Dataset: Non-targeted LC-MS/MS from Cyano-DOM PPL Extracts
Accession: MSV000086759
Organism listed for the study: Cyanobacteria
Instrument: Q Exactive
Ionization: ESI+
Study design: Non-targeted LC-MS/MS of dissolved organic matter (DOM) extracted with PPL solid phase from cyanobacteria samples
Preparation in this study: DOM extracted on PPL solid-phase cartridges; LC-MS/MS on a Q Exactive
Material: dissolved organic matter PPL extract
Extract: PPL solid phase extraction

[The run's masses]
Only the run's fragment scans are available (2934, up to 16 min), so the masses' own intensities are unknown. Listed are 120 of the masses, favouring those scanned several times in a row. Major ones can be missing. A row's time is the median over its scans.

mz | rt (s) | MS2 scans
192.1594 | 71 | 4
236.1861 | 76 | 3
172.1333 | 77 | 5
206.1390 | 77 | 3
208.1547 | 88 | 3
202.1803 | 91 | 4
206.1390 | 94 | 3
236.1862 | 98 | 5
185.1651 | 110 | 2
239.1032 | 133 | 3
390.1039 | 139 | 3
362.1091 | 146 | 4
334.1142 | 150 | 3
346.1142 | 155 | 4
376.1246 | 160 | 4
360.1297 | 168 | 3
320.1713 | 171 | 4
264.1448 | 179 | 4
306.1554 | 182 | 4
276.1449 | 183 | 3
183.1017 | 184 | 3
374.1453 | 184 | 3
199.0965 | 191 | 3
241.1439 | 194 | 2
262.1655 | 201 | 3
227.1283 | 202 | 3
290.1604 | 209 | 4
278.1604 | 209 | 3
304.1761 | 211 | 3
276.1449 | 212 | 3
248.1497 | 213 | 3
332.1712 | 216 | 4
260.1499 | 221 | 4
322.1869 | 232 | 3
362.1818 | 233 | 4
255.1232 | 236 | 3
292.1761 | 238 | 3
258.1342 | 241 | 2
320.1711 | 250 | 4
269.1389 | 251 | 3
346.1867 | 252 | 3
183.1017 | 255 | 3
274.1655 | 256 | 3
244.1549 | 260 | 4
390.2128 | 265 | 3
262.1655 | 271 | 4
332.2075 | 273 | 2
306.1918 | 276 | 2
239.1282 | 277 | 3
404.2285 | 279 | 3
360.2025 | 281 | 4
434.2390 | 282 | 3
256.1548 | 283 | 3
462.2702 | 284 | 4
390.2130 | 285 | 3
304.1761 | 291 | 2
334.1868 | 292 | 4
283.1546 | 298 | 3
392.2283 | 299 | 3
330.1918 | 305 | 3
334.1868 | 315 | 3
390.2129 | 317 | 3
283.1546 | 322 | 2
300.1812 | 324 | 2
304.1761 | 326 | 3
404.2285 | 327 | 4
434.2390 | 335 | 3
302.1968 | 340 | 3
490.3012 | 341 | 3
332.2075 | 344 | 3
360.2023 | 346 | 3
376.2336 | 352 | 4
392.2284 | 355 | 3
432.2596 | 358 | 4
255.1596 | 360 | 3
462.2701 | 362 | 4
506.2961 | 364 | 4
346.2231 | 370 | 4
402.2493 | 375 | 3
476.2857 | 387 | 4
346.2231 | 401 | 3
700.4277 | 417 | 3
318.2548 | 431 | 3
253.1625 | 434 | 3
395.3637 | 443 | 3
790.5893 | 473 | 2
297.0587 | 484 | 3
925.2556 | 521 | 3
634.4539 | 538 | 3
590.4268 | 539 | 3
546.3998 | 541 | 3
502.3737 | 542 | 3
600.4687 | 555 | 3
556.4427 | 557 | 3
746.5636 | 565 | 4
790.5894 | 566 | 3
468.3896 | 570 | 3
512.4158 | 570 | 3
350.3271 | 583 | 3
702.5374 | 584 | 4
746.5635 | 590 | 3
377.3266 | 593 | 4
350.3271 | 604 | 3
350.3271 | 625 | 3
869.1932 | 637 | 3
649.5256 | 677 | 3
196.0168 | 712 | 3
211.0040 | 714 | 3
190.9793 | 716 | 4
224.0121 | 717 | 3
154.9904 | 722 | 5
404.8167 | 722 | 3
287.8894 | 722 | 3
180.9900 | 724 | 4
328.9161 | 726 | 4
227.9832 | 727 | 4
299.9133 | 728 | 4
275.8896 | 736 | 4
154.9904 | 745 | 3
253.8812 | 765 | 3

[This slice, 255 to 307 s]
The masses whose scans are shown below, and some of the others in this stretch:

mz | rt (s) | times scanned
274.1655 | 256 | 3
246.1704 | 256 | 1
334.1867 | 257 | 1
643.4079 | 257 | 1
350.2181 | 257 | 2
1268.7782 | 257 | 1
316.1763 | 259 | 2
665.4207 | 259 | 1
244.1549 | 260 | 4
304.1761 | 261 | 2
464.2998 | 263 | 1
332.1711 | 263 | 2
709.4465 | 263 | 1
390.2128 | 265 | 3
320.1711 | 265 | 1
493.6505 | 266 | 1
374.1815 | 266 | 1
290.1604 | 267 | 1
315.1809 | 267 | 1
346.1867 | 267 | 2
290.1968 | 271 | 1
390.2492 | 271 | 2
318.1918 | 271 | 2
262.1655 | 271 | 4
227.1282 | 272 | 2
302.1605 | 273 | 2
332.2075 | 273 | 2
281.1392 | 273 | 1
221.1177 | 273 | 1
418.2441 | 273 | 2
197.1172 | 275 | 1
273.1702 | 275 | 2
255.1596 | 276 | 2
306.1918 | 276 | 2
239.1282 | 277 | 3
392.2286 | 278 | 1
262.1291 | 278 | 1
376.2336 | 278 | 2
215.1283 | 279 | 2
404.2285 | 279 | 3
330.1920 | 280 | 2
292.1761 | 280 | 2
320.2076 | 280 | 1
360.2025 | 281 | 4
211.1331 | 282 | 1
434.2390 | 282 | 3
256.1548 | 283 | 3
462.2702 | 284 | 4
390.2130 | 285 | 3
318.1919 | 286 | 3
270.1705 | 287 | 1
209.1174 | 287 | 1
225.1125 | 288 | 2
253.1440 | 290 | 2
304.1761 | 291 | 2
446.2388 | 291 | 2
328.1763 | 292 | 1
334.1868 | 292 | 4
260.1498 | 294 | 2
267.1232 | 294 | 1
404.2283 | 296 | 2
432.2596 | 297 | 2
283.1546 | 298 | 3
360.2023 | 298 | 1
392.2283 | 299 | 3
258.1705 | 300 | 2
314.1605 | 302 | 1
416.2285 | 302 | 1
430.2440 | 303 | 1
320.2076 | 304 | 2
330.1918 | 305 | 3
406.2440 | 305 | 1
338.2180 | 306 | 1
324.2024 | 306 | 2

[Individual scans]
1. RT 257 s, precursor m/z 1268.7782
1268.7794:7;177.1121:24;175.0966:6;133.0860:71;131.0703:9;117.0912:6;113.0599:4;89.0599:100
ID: Tentatively OCCOCCOCCOCCOCCOCCOCCOCCOCCOCCOCCOCCOCCOCCOCCOCCOCCOCCOCCOCCOCCOCCOCCOCCOCCOCCOCCOCCO (C56H114O29, [M+NH4]+). Confidence 0.51.
Assigned peaks: 1268.7794 = C56H118NO29+ precursor; 177.1121 = C8H17O4+; 175.0966 = C8H15O4+; 133.0860 = C6H13O3+; 131.0703 = C6H11O3+; 117.0912 = C6H13O2+; 89.0599 = C4H9O2+
Candidates for C56H114O29 [M+NH4]+, with the chance of each: OCCOCCOCCOCCOCCOCCOCCOCCOCCOCCOCCOCCOCCOCCOCCOCCOCCOCCOCCOCCOCCOCCOCCOCCOCCOCCOCCOCCO, p=51%; not listed, p=49%

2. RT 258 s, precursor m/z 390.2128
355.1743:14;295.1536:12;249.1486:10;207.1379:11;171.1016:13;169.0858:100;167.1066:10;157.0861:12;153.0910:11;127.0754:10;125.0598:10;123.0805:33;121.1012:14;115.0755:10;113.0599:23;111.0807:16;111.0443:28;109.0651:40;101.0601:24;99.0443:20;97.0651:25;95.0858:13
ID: Likely formula C18H28O8 ([M+NH4]+, ion C18H32NO8+). Confidence 0.88.
Assigned peaks: 355.1743 = C18H27O7+; 295.1536 = C16H23O5+; 249.1486 = C15H21O3+; 207.1379 = C13H19O2+; 171.1016 = C9H15O3+; 169.0858 = C9H13O3+; 167.1066 = C10H15O2+; 157.0861 = C8H13O3+; 153.0910 = C9H13O2+; 127.0754 = C7H11O2+; 125.0598 = C7H9O2+; 121.1012 = C9H13+; 115.0755 = C6H11O2+; 113.0599 = C6H9O2+; 111.0807 = C7H11O+; 111.0443 = C6H7O2+; 109.0651 = C7H9O+; 101.0601 = C5H9O2+; 99.0443 = C5H7O2+; 97.0651 = C6H9O+; 95.0858 = C7H11+

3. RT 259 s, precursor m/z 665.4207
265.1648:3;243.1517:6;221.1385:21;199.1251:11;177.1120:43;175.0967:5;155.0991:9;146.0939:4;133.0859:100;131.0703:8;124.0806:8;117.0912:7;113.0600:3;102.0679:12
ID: Formula candidates: C37H62O8P+, score 0.13.

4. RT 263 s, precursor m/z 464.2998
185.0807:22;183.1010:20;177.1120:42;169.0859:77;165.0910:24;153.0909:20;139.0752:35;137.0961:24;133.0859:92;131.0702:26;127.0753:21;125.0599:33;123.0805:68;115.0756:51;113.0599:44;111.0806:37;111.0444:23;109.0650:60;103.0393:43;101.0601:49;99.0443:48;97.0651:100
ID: Fragments with one fitting formula: 103.0393 C4H7O3+. Formula candidates: C26H42NO6+, score 0.36.

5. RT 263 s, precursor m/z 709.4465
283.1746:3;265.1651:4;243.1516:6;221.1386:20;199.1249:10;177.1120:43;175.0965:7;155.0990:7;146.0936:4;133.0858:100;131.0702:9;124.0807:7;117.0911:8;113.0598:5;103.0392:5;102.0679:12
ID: Fragments with one fitting formula: 103.0392 C4H7O3+. Formula candidates: C39H66O9P+, score 0.17.

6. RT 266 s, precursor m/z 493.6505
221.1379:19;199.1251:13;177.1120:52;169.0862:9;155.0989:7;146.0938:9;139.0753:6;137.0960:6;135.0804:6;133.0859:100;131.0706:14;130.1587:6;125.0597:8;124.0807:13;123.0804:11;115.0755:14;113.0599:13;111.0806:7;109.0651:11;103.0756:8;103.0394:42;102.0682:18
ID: Fragments with one fitting formula: 130.1587 C8H20N+, 103.0394 C4H7O3+.

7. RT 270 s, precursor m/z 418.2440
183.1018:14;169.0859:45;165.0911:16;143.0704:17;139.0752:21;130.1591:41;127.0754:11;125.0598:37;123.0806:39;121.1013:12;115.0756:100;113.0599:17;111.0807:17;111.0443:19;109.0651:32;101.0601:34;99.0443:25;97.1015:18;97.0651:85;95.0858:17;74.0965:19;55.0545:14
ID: Ion formula probably C20H36NO8+. Confidence 0.80.
Assigned peaks: 183.1018 = C10H15O3+; 169.0859 = C9H13O3+; 165.0911 = C10H13O2+; 143.0704 = C7H11O3+; 139.0752 = C8H11O2+; 127.0754 = C7H11O2+; 125.0598 = C7H9O2+; 121.1013 = C9H13+; 115.0756 = C6H11O2+; 113.0599 = C6H9O2+; 111.0807 = C7H11O+; 111.0443 = C6H7O2+; 109.0651 = C7H9O+; 101.0601 = C5H9O2+; 99.0443 = C5H7O2+; 97.1015 = C7H13+; 97.0651 = C6H9O+; 95.0858 = C7H11+; 55.0545 = C4H7+

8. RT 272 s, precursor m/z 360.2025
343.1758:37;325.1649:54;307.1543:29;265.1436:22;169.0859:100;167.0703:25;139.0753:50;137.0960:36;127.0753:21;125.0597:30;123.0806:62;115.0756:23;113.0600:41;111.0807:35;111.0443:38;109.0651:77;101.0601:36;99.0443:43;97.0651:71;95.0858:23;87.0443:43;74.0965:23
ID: Composition C17H30NO7+; not identified further. Confidence 0.97.
Assigned peaks: 343.1758 = C17H27O7+; 325.1649 = C17H25O6+; 307.1543 = C17H23O5+; 265.1436 = C15H21O4+; 169.0859 = C9H13O3+; 167.0703 = C9H11O3+; 139.0753 = C8H11O2+; 137.0960 = C9H13O+; 127.0753 = C7H11O2+; 125.0597 = C7H9O2+; 115.0756 = C6H11O2+; 113.0600 = C6H9O2+; 111.0807 = C7H11O+; 111.0443 = C6H7O2+; 109.0651 = C7H9O+; 101.0601 = C5H9O2+; 99.0443 = C5H7O2+; 97.0651 = C6H9O+; 95.0858 = C7H11+; 87.0443 = C4H7O2+

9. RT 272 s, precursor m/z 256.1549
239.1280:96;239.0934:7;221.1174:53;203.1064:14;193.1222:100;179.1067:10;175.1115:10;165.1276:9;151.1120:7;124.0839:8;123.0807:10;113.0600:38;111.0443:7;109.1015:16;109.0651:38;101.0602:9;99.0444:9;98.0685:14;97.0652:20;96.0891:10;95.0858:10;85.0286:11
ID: Likely formula C13H18O4 ([M+NH4]+, ion C13H22NO4+). Confidence 0.99.
Assigned peaks: 239.1280 = C13H19O4+; 221.1174 = C13H17O3+; 203.1064 = C13H15O2+; 193.1222 = C12H17O2+; 179.1067 = C11H15O2+; 175.1115 = C12H15O+; 165.1276 = C11H17O+; 151.1120 = C10H15O+; 113.0600 = C6H9O2+; 111.0443 = C6H7O2+; 109.1015 = C8H13+; 109.0651 = C7H9O+; 101.0602 = C5H9O2+; 99.0444 = C5H7O2+; 97.0652 = C6H9O+; 95.0858 = C7H11+; 85.0286 = C4H5O2+

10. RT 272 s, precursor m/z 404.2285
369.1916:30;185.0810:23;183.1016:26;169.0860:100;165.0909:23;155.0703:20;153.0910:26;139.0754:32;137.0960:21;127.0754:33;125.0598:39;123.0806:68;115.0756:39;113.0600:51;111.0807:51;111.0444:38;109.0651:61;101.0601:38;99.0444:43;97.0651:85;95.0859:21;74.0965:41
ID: Composition C19H34NO8+; not identified further. Confidence 0.92.
Assigned peaks: 369.1916 = C19H29O7+; 185.0810 = C9H13O4+; 183.1016 = C10H15O3+; 169.0860 = C9H13O3+; 165.0909 = C10H13O2+; 155.0703 = C8H11O3+; 153.0910 = C9H13O2+; 139.0754 = C8H11O2+; 137.0960 = C9H13O+; 127.0754 = C7H11O2+; 125.0598 = C7H9O2+; 115.0756 = C6H11O2+; 113.0600 = C6H9O2+; 111.0807 = C7H11O+; 111.0444 = C6H7O2+; 109.0651 = C7H9O+; 101.0601 = C5H9O2+; 99.0444 = C5H7O2+; 97.0651 = C6H9O+; 95.0859 = C7H11+

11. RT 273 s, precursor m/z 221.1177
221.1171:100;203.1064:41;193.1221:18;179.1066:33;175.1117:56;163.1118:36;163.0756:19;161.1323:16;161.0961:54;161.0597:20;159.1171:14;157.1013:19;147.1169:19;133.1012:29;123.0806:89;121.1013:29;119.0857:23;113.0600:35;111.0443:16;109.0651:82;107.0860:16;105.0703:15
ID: Composition C13H17O3+; not identified further. A better scan would help confirm this. Confidence 0.98.
Assigned peaks: 221.1171 = C13H17O3+ precursor; 203.1064 = C13H15O2+; 193.1221 = C12H17O2+; 179.1066 = C11H15O2+; 175.1117 = C12H15O+; 163.1118 = C11H15O+; 163.0756 = C10H11O2+; 161.0961 = C11H13O+; 161.0597 = C10H9O2+; 159.1171 = C12H15+; 157.1013 = C12H13+; 147.1169 = C11H15+; 133.1012 = C10H13+; 121.1013 = C9H13+; 119.0857 = C9H11+; 113.0600 = C6H9O2+; 111.0443 = C6H7O2+; 109.0651 = C7H9O+; 107.0860 = C8H11+; 105.0703 = C8H9+

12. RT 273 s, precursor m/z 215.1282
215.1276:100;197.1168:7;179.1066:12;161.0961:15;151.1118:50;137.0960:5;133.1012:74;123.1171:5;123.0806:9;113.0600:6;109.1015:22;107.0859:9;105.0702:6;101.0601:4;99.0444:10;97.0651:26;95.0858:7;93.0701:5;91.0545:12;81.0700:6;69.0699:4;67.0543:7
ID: Tentatively the lipid FA 11:2;O2 (C11H18O4, [M+H]+). Confidence 0.60.
Assigned peaks: 215.1276 = C11H19O4+ precursor; 197.1168 = C11H17O3+; 179.1066 = C11H15O2+; 161.0961 = C11H13O+; 151.1118 = C10H15O+; 137.0960 = C9H13O+; 133.1012 = C10H13+; 123.1171 = C9H15+; 113.0600 = C6H9O2+; 109.1015 = C8H13+; 107.0859 = C8H11+; 105.0702 = C8H9+; 101.0601 = C5H9O2+; 99.0444 = C5H7O2+; 97.0651 = C6H9O+; 95.0858 = C7H11+; 93.0701 = C7H9+; 91.0545 = C7H7+; 81.0700 = C6H9+; 69.0699 = C5H9+; 67.0543 = C5H7+

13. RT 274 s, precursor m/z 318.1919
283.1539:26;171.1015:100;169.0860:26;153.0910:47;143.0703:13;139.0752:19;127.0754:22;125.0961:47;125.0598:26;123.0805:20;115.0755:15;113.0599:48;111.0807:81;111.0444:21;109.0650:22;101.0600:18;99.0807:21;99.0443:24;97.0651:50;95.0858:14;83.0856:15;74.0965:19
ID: Composition C15H28NO6+; not identified further. Confidence 0.99.
Assigned peaks: 283.1539 = C15H23O5+; 171.1015 = C9H15O3+; 169.0860 = C9H13O3+; 153.0910 = C9H13O2+; 143.0703 = C7H11O3+; 139.0752 = C8H11O2+; 127.0754 = C7H11O2+; 125.0961 = C8H13O+; 125.0598 = C7H9O2+; 115.0755 = C6H11O2+; 113.0599 = C6H9O2+; 111.0807 = C7H11O+; 111.0444 = C6H7O2+; 109.0650 = C7H9O+; 101.0600 = C5H9O2+; 99.0807 = C6H11O+; 99.0443 = C5H7O2+; 97.0651 = C6H9O+; 95.0858 = C7H11+; 83.0856 = C6H11+

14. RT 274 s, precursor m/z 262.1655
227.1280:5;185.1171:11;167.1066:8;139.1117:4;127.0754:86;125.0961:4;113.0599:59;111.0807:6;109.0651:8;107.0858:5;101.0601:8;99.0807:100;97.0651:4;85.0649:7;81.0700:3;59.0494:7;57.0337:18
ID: Likely formula C12H20O5 ([M+NH4]+, ion C12H24NO5+). Confidence 0.96.
Assigned peaks: 227.1280 = C12H19O4+; 185.1171 = C10H17O3+; 167.1066 = C10H15O2+; 127.0754 = C7H11O2+; 125.0961 = C8H13O+; 113.0599 = C6H9O2+; 111.0807 = C7H11O+; 109.0651 = C7H9O+; 107.0858 = C8H11+; 101.0601 = C5H9O2+; 99.0807 = C6H11O+; 85.0649 = C5H9O+; 59.0494 = C3H7O+; 57.0337 = C3H5O+

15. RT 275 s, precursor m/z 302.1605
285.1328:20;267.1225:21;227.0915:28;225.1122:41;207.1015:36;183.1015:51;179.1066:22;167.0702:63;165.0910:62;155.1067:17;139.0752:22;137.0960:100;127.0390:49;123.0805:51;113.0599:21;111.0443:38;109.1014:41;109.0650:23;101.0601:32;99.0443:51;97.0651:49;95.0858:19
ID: Composition C14H24NO6+; not identified further. Confidence 0.99.
Assigned peaks: 285.1328 = C14H21O6+; 267.1225 = C14H19O5+; 227.0915 = C11H15O5+; 225.1122 = C12H17O4+; 207.1015 = C12H15O3+; 183.1015 = C10H15O3+; 179.1066 = C11H15O2+; 167.0702 = C9H11O3+; 165.0910 = C10H13O2+; 155.1067 = C9H15O2+; 139.0752 = C8H11O2+; 137.0960 = C9H13O+; 127.0390 = C6H7O3+; 113.0599 = C6H9O2+; 111.0443 = C6H7O2+; 109.1014 = C8H13+; 109.0650 = C7H9O+; 101.0601 = C5H9O2+; 99.0443 = C5H7O2+; 97.0651 = C6H9O+; 95.0858 = C7H11+

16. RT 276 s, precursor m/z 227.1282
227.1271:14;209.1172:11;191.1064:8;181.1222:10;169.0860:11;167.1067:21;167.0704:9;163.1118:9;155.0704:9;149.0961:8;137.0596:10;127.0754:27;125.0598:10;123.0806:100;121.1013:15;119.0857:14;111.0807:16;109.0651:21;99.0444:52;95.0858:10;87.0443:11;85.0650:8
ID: Comes out with scan 14, and together they fit one molecule, C12H20O5, as [M+NH4]+ there and [M+H-H2O]+ here. So this ion is probably C12H19O4+.
Assigned peaks: 227.1271 = C12H19O4+ precursor; 209.1172 = C12H17O3+; 191.1064 = C12H15O2+; 181.1222 = C11H17O2+; 169.0860 = C9H13O3+; 167.1067 = C10H15O2+; 167.0704 = C9H11O3+; 163.1118 = C11H15O+; 155.0704 = C8H11O3+; 149.0961 = C10H13O+; 137.0596 = C8H9O2+; 127.0754 = C7H11O2+; 125.0598 = C7H9O2+; 121.1013 = C9H13+; 119.0857 = C9H11+; 111.0807 = C7H11O+; 109.0651 = C7H9O+; 99.0444 = C5H7O2+; 95.0858 = C7H11+; 87.0443 = C4H7O2+; 85.0650 = C5H9O+

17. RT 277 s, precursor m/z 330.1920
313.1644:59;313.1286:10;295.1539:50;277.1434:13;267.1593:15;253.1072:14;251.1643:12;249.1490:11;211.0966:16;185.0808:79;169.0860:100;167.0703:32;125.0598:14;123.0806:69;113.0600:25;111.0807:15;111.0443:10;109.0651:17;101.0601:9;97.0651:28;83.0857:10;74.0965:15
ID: Composition C16H28NO6+; not identified further. Confidence 1.00.
Assigned peaks: 313.1644 = C16H25O6+; 295.1539 = C16H23O5+; 277.1434 = C16H21O4+; 267.1593 = C15H23O4+; 253.1072 = C13H17O5+; 251.1643 = C15H23O3+; 249.1490 = C15H21O3+; 211.0966 = C11H15O4+; 185.0808 = C9H13O4+; 169.0860 = C9H13O3+; 167.0703 = C9H11O3+; 125.0598 = C7H9O2+; 113.0600 = C6H9O2+; 111.0807 = C7H11O+; 111.0443 = C6H7O2+; 109.0651 = C7H9O+; 101.0601 = C5H9O2+; 97.0651 = C6H9O+; 83.0857 = C6H11+

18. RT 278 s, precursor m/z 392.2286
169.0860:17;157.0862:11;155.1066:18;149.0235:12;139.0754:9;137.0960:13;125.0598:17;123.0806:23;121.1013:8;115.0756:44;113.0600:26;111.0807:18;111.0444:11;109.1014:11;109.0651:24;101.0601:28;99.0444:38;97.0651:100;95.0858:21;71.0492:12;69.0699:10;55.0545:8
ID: Likely formula C18H30O8 ([M+NH4]+, ion C18H34NO8+). Confidence 0.96.
Assigned peaks: 169.0860 = C9H13O3+; 157.0862 = C8H13O3+; 155.1066 = C9H15O2+; 149.0235 = C8H5O3+; 139.0754 = C8H11O2+; 137.0960 = C9H13O+; 125.0598 = C7H9O2+; 121.1013 = C9H13+; 115.0756 = C6H11O2+; 113.0600 = C6H9O2+; 111.0807 = C7H11O+; 111.0444 = C6H7O2+; 109.1014 = C8H13+; 109.0651 = C7H9O+; 101.0601 = C5H9O2+; 99.0444 = C5H7O2+; 97.0651 = C6H9O+; 95.0858 = C7H11+; 71.0492 = C4H7O+; 69.0699 = C5H9+; 55.0545 = C4H7+
Candidates for C18H30O8 [M+NH4]+, with the chance of each: CC(OCC1CO1)C(OCC1CO1)C(OCC1CO1)C(C)OCC1CO1, p=7%; C(OCC(COCC1CO1)C(COCC1CO1)COCC1CO1)C1CO1, p=4%; not listed, p=89%

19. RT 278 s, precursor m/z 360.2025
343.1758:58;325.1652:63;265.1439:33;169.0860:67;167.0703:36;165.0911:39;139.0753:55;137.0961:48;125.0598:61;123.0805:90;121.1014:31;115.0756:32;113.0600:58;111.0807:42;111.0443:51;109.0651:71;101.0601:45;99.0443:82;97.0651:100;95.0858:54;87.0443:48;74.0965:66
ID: Composition C17H30NO7+; not identified further. Confidence 0.97.
Assigned peaks: 343.1758 = C17H27O7+; 325.1652 = C17H25O6+; 265.1439 = C15H21O4+; 169.0860 = C9H13O3+; 167.0703 = C9H11O3+; 165.0911 = C10H13O2+; 139.0753 = C8H11O2+; 137.0961 = C9H13O+; 125.0598 = C7H9O2+; 121.1014 = C9H13+; 115.0756 = C6H11O2+; 113.0600 = C6H9O2+; 111.0807 = C7H11O+; 111.0443 = C6H7O2+; 109.0651 = C7H9O+; 101.0601 = C5H9O2+; 99.0443 = C5H7O2+; 97.0651 = C6H9O+; 95.0858 = C7H11+; 87.0443 = C4H7O2+

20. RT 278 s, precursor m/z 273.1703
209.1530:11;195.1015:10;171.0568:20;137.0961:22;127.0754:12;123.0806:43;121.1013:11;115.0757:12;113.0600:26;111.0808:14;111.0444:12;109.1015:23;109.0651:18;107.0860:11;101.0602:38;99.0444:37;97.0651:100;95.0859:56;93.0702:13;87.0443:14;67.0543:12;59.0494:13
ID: Likely formula C14H24O5 ([M+H]+, ion C14H25O5+). Confidence 0.85.
Assigned peaks: 209.1530 = C13H21O2+; 195.1015 = C11H15O3+; 137.0961 = C9H13O+; 127.0754 = C7H11O2+; 121.1013 = C9H13+; 115.0757 = C6H11O2+; 113.0600 = C6H9O2+; 111.0808 = C7H11O+; 111.0444 = C6H7O2+; 109.1015 = C8H13+; 109.0651 = C7H9O+; 107.0860 = C8H11+; 101.0602 = C5H9O2+; 99.0444 = C5H7O2+; 97.0651 = C6H9O+; 95.0859 = C7H11+; 93.0702 = C7H9+; 87.0443 = C4H7O2+; 67.0543 = C5H7+; 59.0494 = C3H7O+

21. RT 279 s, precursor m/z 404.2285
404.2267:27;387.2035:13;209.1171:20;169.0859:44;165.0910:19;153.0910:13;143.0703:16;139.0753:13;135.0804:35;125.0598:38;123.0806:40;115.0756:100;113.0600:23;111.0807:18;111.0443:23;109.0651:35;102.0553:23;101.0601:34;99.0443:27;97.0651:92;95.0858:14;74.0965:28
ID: Composition C19H34NO8+; not identified further. Confidence 0.92.
Assigned peaks: 404.2267 = C19H34NO8+ precursor; 387.2035 = C19H31O8+; 209.1171 = C12H17O3+; 169.0859 = C9H13O3+; 165.0910 = C10H13O2+; 153.0910 = C9H13O2+; 143.0703 = C7H11O3+; 139.0753 = C8H11O2+; 135.0804 = C9H11O+; 125.0598 = C7H9O2+; 115.0756 = C6H11O2+; 113.0600 = C6H9O2+; 111.0807 = C7H11O+; 111.0443 = C6H7O2+; 109.0651 = C7H9O+; 101.0601 = C5H9O2+; 99.0443 = C5H7O2+; 97.0651 = C6H9O+; 95.0858 = C7H11+

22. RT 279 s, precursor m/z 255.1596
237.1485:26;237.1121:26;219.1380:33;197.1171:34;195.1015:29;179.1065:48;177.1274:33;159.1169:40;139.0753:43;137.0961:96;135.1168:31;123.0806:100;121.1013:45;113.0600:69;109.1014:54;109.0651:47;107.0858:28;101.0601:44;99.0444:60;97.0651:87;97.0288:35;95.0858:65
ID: Appears at about the same time as scan 20, and the two masses fit one molecule, C14H24O5, as [M+H]+ there and [M+H-H2O]+ here. That would make the ion C14H23O4+.
Assigned peaks: 237.1485 = C14H21O3+; 219.1380 = C14H19O2+; 197.1171 = C11H17O3+; 195.1015 = C11H15O3+; 179.1065 = C11H15O2+; 177.1274 = C12H17O+; 159.1169 = C12H15+; 139.0753 = C8H11O2+; 137.0961 = C9H13O+; 135.1168 = C10H15+; 121.1013 = C9H13+; 113.0600 = C6H9O2+; 109.1014 = C8H13+; 109.0651 = C7H9O+; 107.0858 = C8H11+; 101.0601 = C5H9O2+; 99.0444 = C5H7O2+; 97.0651 = C6H9O+; 97.0288 = C5H5O2+; 95.0858 = C7H11+

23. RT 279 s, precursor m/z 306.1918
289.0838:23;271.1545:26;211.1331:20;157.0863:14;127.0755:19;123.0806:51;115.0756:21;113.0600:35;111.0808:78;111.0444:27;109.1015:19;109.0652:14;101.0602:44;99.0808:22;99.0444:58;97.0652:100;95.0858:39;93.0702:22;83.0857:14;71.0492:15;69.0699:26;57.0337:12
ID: Likely formula C14H24O6 ([M+NH4]+, ion C14H28NO6+). Confidence 0.97.
Assigned peaks: 271.1545 = C14H23O5+; 211.1331 = C12H19O3+; 157.0863 = C8H13O3+; 127.0755 = C7H11O2+; 115.0756 = C6H11O2+; 113.0600 = C6H9O2+; 111.0808 = C7H11O+; 111.0444 = C6H7O2+; 109.1015 = C8H13+; 109.0652 = C7H9O+; 101.0602 = C5H9O2+; 99.0808 = C6H11O+; 99.0444 = C5H7O2+; 97.0652 = C6H9O+; 95.0858 = C7H11+; 93.0702 = C7H9+; 83.0857 = C6H11+; 71.0492 = C4H7O+; 69.0699 = C5H9+; 57.0337 = C3H5O+

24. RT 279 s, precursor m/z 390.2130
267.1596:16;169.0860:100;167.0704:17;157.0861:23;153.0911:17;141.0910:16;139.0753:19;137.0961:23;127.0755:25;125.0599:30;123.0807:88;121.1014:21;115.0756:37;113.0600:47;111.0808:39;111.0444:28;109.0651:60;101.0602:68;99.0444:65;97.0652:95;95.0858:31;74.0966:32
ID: Composition C18H32NO8+; not identified further. Confidence 0.91.
Assigned peaks: 267.1596 = C15H23O4+; 169.0860 = C9H13O3+; 167.0704 = C9H11O3+; 157.0861 = C8H13O3+; 153.0911 = C9H13O2+; 141.0910 = C8H13O2+; 139.0753 = C8H11O2+; 137.0961 = C9H13O+; 127.0755 = C7H11O2+; 125.0599 = C7H9O2+; 121.1014 = C9H13+; 115.0756 = C6H11O2+; 113.0600 = C6H9O2+; 111.0808 = C7H11O+; 111.0444 = C6H7O2+; 109.0651 = C7H9O+; 101.0602 = C5H9O2+; 99.0444 = C5H7O2+; 97.0652 = C6H9O+; 95.0858 = C7H11+

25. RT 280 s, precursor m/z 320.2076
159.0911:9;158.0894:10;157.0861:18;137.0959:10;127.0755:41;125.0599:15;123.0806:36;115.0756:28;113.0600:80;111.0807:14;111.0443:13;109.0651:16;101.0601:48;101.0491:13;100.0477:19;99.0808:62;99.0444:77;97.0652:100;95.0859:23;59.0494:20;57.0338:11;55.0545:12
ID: Likely formula C15H26O6 ([M+NH4]+, ion C15H30NO6+). Confidence 0.96.
Assigned peaks: 157.0861 = C8H13O3+; 137.0959 = C9H13O+; 127.0755 = C7H11O2+; 125.0599 = C7H9O2+; 115.0756 = C6H11O2+; 113.0600 = C6H9O2+; 111.0807 = C7H11O+; 111.0443 = C6H7O2+; 109.0651 = C7H9O+; 101.0601 = C5H9O2+; 99.0808 = C6H11O+; 99.0444 = C5H7O2+; 97.0652 = C6H9O+; 95.0859 = C7H11+; 59.0494 = C3H7O+; 57.0338 = C3H5O+; 55.0545 = C4H7+
Candidates for C15H26O6 [M+NH4]+, with the chance of each: CC1(C)OCC(C2OC(C)(C)OC2C2COC(C)(C)O2)O1, p=21%; not listed, p=79%

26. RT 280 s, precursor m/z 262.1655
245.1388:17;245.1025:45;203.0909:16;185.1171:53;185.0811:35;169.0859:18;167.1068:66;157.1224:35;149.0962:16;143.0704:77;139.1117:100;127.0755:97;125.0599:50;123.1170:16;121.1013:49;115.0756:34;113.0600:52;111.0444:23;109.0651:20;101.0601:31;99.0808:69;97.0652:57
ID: Likely formula C12H20O5 ([M+NH4]+, ion C12H24NO5+). Confidence 0.98.
Assigned peaks: 245.1388 = C12H21O5+; 203.0909 = C9H15O5+; 185.1171 = C10H17O3+; 185.0811 = C9H13O4+; 169.0859 = C9H13O3+; 167.1068 = C10H15O2+; 157.1224 = C9H17O2+; 149.0962 = C10H13O+; 143.0704 = C7H11O3+; 139.1117 = C9H15O+; 127.0755 = C7H11O2+; 125.0599 = C7H9O2+; 123.1170 = C9H15+; 121.1013 = C9H13+; 115.0756 = C6H11O2+; 113.0600 = C6H9O2+; 111.0444 = C6H7O2+; 109.0651 = C7H9O+; 101.0601 = C5H9O2+; 99.0808 = C6H11O+; 97.0652 = C6H9O+

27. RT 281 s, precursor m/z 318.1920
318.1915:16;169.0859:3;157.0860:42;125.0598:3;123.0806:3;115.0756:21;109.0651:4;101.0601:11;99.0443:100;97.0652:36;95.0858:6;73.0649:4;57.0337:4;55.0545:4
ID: Composition C15H28NO6+; not identified further. Confidence 0.98.
Assigned peaks: 318.1915 = C15H28NO6+ precursor; 157.0860 = C8H13O3+; 115.0756 = C6H11O2+; 109.0651 = C7H9O+; 101.0601 = C5H9O2+; 99.0443 = C5H7O2+; 97.0652 = C6H9O+; 95.0858 = C7H11+; 57.0337 = C3H5O+

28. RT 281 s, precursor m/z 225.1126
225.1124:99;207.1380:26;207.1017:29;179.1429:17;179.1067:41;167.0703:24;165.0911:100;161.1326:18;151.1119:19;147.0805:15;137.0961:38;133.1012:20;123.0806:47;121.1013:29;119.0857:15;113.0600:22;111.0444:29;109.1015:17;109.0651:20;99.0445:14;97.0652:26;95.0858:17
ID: Composition C12H17O4+; not identified further. Confidence 1.00.
Assigned peaks: 225.1124 = C12H17O4+ precursor; 207.1017 = C12H15O3+; 179.1067 = C11H15O2+; 167.0703 = C9H11O3+; 165.0911 = C10H13O2+; 151.1119 = C10H15O+; 147.0805 = C10H11O+; 137.0961 = C9H13O+; 133.1012 = C10H13+; 121.1013 = C9H13+; 119.0857 = C9H11+; 113.0600 = C6H9O2+; 111.0444 = C6H7O2+; 109.1015 = C8H13+; 109.0651 = C7H9O+; 99.0445 = C5H7O2+; 97.0652 = C6H9O+; 95.0858 = C7H11+

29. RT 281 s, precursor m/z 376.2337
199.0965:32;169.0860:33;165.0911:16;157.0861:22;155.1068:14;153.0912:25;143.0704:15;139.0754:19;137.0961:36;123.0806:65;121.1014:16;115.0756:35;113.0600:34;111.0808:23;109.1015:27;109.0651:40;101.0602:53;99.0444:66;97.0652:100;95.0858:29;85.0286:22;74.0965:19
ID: Likely formula C18H30O7 ([M+NH4]+, ion C18H34NO7+). Confidence 0.94.
Assigned peaks: 199.0965 = C10H15O4+; 169.0860 = C9H13O3+; 165.0911 = C10H13O2+; 157.0861 = C8H13O3+; 155.1068 = C9H15O2+; 153.0912 = C9H13O2+; 143.0704 = C7H11O3+; 139.0754 = C8H11O2+; 137.0961 = C9H13O+; 121.1014 = C9H13+; 115.0756 = C6H11O2+; 113.0600 = C6H9O2+; 111.0808 = C7H11O+; 109.1015 = C8H13+; 109.0651 = C7H9O+; 101.0602 = C5H9O2+; 99.0444 = C5H7O2+; 97.0652 = C6H9O+; 95.0858 = C7H11+; 85.0286 = C4H5O2+

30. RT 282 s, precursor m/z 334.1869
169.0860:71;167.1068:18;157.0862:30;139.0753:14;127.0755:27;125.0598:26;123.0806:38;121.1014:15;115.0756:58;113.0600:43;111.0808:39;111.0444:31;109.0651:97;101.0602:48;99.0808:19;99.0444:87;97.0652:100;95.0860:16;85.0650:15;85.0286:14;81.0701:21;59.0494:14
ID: Likely formula C15H24O7 ([M+NH4]+, ion C15H28NO7+). Confidence 0.91.
Assigned peaks: 169.0860 = C9H13O3+; 167.1068 = C10H15O2+; 157.0862 = C8H13O3+; 139.0753 = C8H11O2+; 127.0755 = C7H11O2+; 125.0598 = C7H9O2+; 121.1014 = C9H13+; 115.0756 = C6H11O2+; 113.0600 = C6H9O2+; 111.0808 = C7H11O+; 111.0444 = C6H7O2+; 109.0651 = C7H9O+; 101.0602 = C5H9O2+; 99.0808 = C6H11O+; 99.0444 = C5H7O2+; 97.0652 = C6H9O+; 95.0860 = C7H11+; 85.0650 = C5H9O+; 85.0286 = C4H5O2+; 81.0701 = C6H9+; 59.0494 = C3H7O+

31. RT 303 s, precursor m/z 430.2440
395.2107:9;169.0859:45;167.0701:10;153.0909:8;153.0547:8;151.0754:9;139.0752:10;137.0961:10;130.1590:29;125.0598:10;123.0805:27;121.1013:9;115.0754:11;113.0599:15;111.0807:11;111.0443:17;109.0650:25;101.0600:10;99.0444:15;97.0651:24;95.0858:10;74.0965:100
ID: Ion formula probably C21H36NO8+. Confidence 0.89.
Assigned peaks: 169.0859 = C9H13O3+; 167.0701 = C9H11O3+; 153.0909 = C9H13O2+; 153.0547 = C8H9O3+; 151.0754 = C9H11O2+; 139.0752 = C8H11O2+; 137.0961 = C9H13O+; 125.0598 = C7H9O2+; 121.1013 = C9H13+; 115.0754 = C6H11O2+; 113.0599 = C6H9O2+; 111.0807 = C7H11O+; 111.0443 = C6H7O2+; 109.0650 = C7H9O+; 101.0600 = C5H9O2+; 99.0444 = C5H7O2+; 97.0651 = C6H9O+; 95.0858 = C7H11+

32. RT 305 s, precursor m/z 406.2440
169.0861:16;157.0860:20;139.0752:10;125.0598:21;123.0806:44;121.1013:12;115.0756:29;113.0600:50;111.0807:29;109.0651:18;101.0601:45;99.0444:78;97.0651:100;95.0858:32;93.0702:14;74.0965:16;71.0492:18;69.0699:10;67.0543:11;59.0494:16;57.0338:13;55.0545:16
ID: Likely formula C19H32O8 ([M+NH4]+, ion C19H36NO8+). Confidence 0.90.
Assigned peaks: 169.0861 = C9H13O3+; 157.0860 = C8H13O3+; 139.0752 = C8H11O2+; 125.0598 = C7H9O2+; 121.1013 = C9H13+; 115.0756 = C6H11O2+; 113.0600 = C6H9O2+; 111.0807 = C7H11O+; 109.0651 = C7H9O+; 101.0601 = C5H9O2+; 99.0444 = C5H7O2+; 97.0651 = C6H9O+; 95.0858 = C7H11+; 93.0702 = C7H9+; 71.0492 = C4H7O+; 69.0699 = C5H9+; 67.0543 = C5H7+; 59.0494 = C3H7O+; 57.0338 = C3H5O+; 55.0545 = C4H7+

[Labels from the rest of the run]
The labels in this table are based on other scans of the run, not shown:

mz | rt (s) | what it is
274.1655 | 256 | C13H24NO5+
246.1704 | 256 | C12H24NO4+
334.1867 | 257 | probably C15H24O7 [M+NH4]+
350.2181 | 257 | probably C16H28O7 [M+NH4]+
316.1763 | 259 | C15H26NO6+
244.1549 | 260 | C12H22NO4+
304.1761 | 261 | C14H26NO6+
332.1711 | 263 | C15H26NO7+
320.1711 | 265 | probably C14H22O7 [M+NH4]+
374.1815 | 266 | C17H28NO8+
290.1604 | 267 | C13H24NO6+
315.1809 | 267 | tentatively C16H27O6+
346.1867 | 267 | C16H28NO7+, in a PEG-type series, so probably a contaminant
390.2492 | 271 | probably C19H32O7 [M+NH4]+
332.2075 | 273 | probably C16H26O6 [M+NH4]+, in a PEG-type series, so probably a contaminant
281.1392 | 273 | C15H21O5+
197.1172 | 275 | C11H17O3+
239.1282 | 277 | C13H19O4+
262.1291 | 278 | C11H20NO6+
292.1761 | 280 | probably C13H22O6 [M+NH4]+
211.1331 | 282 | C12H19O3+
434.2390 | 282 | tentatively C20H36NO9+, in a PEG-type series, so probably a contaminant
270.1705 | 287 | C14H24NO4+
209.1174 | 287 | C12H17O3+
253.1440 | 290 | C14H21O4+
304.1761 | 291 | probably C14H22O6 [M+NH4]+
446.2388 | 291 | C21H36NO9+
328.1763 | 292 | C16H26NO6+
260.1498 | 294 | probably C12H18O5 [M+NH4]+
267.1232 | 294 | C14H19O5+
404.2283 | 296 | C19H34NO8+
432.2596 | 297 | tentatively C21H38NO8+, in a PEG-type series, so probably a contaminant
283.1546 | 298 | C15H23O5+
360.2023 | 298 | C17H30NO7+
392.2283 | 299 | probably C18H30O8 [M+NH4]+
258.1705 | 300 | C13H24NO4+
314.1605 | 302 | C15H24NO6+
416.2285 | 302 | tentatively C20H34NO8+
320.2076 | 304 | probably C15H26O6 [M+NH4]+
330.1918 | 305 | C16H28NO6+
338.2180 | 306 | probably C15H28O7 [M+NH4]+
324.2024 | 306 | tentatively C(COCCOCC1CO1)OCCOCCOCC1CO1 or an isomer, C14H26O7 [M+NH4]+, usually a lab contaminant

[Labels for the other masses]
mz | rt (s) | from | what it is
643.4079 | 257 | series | probably a PEG-type polymer or detergent, one of a series with steps of C2H4O
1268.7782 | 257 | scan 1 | tentatively OCCOCCOCCOCCOCCOCCOCCOCCOCCOCCOCCOCCOCCOCCOCCOCCOCCOCCOCCOCCOCCOCCOCCOCCOCCOCCOCCOCCO, C56H114O29 [M+NH4]+, usually a lab contaminant
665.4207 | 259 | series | probably a PEG-type polymer or detergent, one of a series with steps of C2H4O
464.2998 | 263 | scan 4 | not assigned
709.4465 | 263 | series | probably a PEG-type polymer or detergent, one of a series with steps of C2H4O
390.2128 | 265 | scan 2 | probably C18H28O8 [M+NH4]+, in a PEG-type series, so probably a contaminant
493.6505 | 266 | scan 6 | not assigned
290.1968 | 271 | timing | probably [M+NH4]+ of the molecule that gives 273.1702 (C14H24O5)
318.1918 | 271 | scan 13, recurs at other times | C15H28NO6+ (perhaps background, or a peak's tail)
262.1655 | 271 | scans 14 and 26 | probably C12H20O5 [M+NH4]+
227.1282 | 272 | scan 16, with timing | probably [M+H-H2O]+ of the molecule that gives 262.1655 (C12H20O5)
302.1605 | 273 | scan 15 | C14H24NO6+, in a PEG-type series, so probably a contaminant
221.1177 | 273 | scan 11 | probably C13H17O3+
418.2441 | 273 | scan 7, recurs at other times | tentatively C20H36NO8+ (perhaps background, or a peak's tail)
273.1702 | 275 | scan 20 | probably C14H24O5 [M+H]+
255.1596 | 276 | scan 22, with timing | probably [M+H-H2O]+ of the molecule that gives 273.1702 (C14H24O5)
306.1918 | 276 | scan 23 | probably C14H24O6 [M+NH4]+
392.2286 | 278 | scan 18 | probably C18H30O8 [M+NH4]+
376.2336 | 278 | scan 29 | probably C18H30O7 [M+NH4]+, in a PEG-type series, so probably a contaminant
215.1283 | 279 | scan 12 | tentatively FA 11:2;O2, C11H18O4 [M+H]+
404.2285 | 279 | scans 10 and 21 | C19H34NO8+
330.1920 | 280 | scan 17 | C16H28NO6+
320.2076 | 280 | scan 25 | probably C15H26O6 [M+NH4]+
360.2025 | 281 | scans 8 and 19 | C17H30NO7+
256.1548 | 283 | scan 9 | probably C13H18O4 [M+NH4]+, in a PEG-type series, so probably a contaminant
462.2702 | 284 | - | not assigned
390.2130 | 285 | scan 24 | C18H32NO8+, in a PEG-type series, so probably a contaminant
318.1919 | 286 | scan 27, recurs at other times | C15H28NO6+ (perhaps background, or a peak's tail)
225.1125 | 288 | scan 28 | C12H17O4+
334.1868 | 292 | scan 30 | probably C15H24O7 [M+NH4]+
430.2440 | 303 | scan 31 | tentatively C21H36NO8+
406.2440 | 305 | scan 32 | probably C19H32O8 [M+NH4]+

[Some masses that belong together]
- At 271 s, 2 masses probably come from one molecule, C12H20O5: 262.1655 [M+NH4]+ and 227.1282 [M+H-H2O]+.
- At 275 s, 3 masses probably come from one molecule, C14H24O5: 273.1702 [M+H]+, 290.1968 [M+NH4]+ and 255.1596 [M+H-H2O]+.